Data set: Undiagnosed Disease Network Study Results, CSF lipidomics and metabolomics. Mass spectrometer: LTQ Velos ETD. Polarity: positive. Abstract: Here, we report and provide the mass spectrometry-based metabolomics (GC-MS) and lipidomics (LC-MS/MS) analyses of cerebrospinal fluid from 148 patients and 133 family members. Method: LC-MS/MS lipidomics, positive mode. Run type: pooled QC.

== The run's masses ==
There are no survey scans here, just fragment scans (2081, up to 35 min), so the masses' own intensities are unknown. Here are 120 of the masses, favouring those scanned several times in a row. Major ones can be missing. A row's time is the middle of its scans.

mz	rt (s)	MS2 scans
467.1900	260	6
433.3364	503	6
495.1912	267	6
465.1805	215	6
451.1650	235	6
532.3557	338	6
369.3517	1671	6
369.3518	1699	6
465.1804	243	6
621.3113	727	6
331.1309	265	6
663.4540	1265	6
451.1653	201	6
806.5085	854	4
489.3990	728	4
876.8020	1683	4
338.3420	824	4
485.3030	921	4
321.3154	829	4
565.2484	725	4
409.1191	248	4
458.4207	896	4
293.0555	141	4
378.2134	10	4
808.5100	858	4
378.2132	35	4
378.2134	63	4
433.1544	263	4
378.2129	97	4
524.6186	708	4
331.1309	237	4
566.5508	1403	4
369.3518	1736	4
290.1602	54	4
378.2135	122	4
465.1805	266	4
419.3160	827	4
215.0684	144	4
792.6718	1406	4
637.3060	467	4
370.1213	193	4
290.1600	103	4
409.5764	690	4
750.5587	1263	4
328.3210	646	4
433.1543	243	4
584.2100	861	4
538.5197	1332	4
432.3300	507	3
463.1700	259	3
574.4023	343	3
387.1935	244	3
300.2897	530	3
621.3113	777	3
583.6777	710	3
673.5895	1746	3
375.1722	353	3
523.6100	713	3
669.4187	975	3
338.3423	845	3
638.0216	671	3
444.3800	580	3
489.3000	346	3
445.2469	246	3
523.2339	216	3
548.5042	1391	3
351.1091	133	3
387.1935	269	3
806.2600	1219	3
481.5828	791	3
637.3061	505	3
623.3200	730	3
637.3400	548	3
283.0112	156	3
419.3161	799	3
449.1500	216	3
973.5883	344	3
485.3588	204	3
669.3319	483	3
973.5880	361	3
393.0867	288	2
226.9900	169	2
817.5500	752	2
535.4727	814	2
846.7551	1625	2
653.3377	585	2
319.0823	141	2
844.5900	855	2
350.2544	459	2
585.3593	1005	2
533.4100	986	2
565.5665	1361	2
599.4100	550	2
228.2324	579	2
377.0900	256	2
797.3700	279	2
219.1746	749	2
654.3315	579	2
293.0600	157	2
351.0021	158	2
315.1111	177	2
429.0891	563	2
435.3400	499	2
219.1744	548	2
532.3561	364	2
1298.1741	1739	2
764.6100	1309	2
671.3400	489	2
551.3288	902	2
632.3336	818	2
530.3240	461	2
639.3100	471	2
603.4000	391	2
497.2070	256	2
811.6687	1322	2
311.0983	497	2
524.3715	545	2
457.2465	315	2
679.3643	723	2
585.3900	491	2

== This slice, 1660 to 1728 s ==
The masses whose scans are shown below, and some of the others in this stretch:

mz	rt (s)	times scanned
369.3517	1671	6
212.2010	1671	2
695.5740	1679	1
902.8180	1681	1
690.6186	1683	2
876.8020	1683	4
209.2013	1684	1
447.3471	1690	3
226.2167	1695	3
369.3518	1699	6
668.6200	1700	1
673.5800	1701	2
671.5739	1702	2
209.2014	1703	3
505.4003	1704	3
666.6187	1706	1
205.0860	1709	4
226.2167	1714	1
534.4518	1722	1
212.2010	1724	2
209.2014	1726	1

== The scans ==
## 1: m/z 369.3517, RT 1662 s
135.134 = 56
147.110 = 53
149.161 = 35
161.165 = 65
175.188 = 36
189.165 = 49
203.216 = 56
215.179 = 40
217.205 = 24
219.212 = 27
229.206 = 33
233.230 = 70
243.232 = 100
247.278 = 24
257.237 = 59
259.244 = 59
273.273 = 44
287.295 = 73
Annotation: Tentative composition C27H45+. This scan alone may not settle the call. Some main peaks are unassigned, so the spectrum may be mixed.

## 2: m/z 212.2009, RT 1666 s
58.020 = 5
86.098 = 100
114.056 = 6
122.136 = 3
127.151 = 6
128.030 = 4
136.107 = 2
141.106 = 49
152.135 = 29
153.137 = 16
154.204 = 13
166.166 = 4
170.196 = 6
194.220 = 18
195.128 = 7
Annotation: Tentative composition C13H26NO+. This scan alone may not settle the call. Some main peaks are unassigned, so the spectrum may be mixed.

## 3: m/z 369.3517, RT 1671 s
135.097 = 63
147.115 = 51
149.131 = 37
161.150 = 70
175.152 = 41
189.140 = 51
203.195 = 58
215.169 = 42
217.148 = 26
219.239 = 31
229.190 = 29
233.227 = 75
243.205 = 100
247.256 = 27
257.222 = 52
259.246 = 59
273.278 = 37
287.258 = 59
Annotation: Tentative composition C27H45+. This scan alone may not settle the call. Some main peaks are unassigned, so the spectrum may be mixed.

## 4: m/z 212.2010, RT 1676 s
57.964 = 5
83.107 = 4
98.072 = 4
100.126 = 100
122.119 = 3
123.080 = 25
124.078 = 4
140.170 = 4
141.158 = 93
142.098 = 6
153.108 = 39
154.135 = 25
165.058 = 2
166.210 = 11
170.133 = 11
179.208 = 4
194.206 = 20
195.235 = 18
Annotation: Tentative composition C13H26NO+. Some main peaks are unassigned, so the spectrum may be mixed.

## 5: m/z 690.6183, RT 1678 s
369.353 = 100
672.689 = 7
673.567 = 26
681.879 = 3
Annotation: Level 3: CE 20:4 | C47H76O2 | [M+NH4]+.
Assigned peaks:
  m/z 369.353 C27H45+

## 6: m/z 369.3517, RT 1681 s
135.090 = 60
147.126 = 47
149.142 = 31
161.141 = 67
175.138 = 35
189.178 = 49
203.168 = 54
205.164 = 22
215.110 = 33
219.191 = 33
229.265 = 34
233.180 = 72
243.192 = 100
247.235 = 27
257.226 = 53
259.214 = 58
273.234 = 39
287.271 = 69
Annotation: Tentative composition C27H45+. This scan alone may not settle the call. Some main peaks are unassigned, so the spectrum may be mixed.

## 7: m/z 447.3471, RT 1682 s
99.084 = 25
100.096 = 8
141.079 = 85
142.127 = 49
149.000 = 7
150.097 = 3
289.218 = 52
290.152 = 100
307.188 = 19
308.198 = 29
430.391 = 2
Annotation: Tentative composition C28H47O4+.

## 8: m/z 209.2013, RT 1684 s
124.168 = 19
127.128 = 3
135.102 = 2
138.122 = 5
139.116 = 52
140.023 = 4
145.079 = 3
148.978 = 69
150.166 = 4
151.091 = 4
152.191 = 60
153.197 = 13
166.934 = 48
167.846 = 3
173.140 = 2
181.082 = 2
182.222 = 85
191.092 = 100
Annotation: The ion is C13H25N2+. This scan alone may not settle the call. Some main peaks are unassigned, so the spectrum may be mixed.

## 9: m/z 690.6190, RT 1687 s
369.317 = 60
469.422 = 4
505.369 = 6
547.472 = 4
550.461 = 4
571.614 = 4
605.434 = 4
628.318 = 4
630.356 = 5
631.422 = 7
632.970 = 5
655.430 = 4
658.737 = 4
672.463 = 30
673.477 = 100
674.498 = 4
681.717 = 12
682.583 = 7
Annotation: Tentative composition C47H80NO2+.

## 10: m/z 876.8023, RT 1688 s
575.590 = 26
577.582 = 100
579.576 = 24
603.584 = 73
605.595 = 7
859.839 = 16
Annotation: The ion is C55H106NO6+. This scan alone may not settle the call.

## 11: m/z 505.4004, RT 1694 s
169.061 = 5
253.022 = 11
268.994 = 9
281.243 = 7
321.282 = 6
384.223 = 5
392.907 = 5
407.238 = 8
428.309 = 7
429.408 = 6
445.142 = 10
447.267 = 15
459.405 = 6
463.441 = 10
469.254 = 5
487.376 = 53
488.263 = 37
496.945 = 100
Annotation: Tentative composition C30H53N2O4+. This scan alone may not settle the call.

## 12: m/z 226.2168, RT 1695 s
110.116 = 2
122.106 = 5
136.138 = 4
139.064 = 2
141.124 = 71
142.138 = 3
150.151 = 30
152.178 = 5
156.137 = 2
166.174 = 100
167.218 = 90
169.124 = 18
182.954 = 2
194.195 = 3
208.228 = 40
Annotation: Tentative composition C14H28NO+. This scan alone may not settle the call. Some main peaks are unassigned, so the spectrum may be mixed.

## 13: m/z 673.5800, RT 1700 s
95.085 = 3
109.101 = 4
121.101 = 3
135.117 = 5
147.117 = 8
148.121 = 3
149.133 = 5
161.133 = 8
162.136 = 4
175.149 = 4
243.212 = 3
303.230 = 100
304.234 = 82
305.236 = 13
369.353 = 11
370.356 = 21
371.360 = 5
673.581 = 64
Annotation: Tentative composition C45H76NaO2+. The selected precursor is its M+2 isotope peak.

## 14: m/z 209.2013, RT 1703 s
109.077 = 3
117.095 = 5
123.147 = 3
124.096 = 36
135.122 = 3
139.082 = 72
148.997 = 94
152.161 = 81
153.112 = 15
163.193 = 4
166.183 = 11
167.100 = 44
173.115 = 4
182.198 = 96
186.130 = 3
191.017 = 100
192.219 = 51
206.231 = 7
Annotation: The ion is C13H25N2+. This scan alone may not settle the call. Some main peaks are unassigned, so the spectrum may be mixed.

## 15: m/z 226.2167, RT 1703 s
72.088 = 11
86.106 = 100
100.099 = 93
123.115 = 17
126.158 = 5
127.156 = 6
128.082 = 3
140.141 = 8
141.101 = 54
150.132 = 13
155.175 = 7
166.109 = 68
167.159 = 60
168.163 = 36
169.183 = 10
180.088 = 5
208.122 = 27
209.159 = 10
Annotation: Tentative composition C14H28NO+. This scan alone may not settle the call. Some main peaks are unassigned, so the spectrum may be mixed.

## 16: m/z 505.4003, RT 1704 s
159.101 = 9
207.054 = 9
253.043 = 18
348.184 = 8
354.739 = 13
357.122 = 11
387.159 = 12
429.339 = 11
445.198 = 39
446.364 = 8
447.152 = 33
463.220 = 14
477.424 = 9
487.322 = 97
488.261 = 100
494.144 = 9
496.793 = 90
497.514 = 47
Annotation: Tentative composition C30H53N2O4+. This scan alone may not settle the call. Some main peaks are unassigned, so the spectrum may be mixed.

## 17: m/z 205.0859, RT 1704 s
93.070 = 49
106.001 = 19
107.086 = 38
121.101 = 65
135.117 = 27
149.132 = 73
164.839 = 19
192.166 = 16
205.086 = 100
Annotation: The ion is C12H13O3+.

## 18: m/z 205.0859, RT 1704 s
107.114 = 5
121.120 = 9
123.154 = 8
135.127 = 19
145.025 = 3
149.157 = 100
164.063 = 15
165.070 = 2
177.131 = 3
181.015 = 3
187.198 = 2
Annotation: The ion is C12H13O3+. This scan alone may not settle the call. Some main peaks are unassigned, so the spectrum may be mixed.

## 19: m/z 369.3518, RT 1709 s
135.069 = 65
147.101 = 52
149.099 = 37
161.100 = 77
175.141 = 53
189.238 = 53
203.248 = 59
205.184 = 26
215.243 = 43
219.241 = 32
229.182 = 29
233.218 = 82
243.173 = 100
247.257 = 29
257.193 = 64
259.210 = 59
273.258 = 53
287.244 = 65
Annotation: The ion is C27H45+. This scan alone may not settle the call. Some main peaks are unassigned, so the spectrum may be mixed.

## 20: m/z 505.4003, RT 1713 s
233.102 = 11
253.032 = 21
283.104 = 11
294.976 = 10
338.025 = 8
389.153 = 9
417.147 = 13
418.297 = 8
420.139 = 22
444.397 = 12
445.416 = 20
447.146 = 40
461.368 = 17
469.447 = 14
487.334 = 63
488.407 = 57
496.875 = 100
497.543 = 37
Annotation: Tentative composition C30H53N2O4+. This scan alone may not settle the call. Some main peaks are unassigned, so the spectrum may be mixed.

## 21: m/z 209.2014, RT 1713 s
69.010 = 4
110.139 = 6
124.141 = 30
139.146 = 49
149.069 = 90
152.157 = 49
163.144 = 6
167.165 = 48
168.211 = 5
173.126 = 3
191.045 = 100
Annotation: The ion is C13H25N2+. This scan alone may not settle the call.

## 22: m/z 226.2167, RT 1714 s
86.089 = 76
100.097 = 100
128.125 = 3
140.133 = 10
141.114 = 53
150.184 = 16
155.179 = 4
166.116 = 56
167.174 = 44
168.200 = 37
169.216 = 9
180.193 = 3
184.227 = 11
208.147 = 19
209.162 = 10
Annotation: Tentative composition C14H28NO+. This scan alone may not settle the call. Some main peaks are unassigned, so the spectrum may be mixed.

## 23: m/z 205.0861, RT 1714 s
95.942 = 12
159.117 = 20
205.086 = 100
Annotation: Tentative composition C12H13O3+. This scan alone may not settle the call.

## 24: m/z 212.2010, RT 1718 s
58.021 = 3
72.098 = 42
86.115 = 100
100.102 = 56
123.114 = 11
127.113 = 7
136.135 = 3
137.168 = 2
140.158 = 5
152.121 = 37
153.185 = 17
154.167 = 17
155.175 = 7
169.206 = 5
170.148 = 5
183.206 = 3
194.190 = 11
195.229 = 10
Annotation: Tentative composition C13H26NO+. Some main peaks are unassigned, so the spectrum may be mixed.

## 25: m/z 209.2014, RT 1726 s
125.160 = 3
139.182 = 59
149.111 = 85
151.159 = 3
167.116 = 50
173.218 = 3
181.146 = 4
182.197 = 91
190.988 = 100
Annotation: Tentative composition C13H25N2+. This scan alone may not settle the call.

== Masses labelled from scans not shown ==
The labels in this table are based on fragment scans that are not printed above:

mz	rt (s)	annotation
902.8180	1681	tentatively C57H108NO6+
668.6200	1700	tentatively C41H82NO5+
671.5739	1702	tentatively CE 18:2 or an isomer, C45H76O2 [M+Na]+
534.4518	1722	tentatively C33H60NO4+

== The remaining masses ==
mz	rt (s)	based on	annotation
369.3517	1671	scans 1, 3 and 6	tentatively C27H45+ (the spectrum may be mixed)
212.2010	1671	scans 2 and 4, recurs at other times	tentatively C13H26NO+ (the spectrum may be mixed) (perhaps background, or a peak's tail)
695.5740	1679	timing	probably [M+Na]+ of the molecule that gives 690.6186 (CE 20:4)
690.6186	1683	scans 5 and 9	CE 20:4, C47H76O2 [M+NH4]+
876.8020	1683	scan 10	probably C55H106NO6+
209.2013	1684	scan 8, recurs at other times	probably C13H25N2+ (the spectrum may be mixed) (perhaps background, or a peak's tail)
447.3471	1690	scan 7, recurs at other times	tentatively C28H47O4+ (perhaps background, or a peak's tail)
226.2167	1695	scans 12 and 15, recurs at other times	tentatively C14H28NO+ (the spectrum may be mixed) (perhaps background, or a peak's tail)
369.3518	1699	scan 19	probably C27H45+ (the spectrum may be mixed)
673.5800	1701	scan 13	perhaps an isotope peak of C45H76NaO2+
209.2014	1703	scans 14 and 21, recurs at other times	probably C13H25N2+ (the spectrum may be mixed) (perhaps background, or a peak's tail)
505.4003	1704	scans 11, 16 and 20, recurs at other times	tentatively C30H53N2O4+ (perhaps background, or a peak's tail)
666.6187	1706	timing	probably [M+NH4]+ of the molecule that gives 671.5739 (tentatively CE 18:2 or an isomer)
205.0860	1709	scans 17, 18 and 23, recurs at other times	probably C12H13O3+ (perhaps background, or a peak's tail)
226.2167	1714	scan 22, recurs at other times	tentatively C14H28NO+ (the spectrum may be mixed) (perhaps background, or a peak's tail)
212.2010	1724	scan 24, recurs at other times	tentatively C13H26NO+ (the spectrum may be mixed) (perhaps background, or a peak's tail)
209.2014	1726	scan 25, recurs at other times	tentatively C13H25N2+ (perhaps background, or a peak's tail)

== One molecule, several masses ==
- At 1683 s, 2 masses probably come from one molecule, CE 20:4 (C47H76O2): 690.6186 [M+NH4]+ and 695.5740 [M+Na]+.
- At 1702 s, 2 masses probably come from one molecule, tentatively CE 18:2 or an isomer (C45H76O2): 671.5739 [M+Na]+ and 666.6187 [M+NH4]+.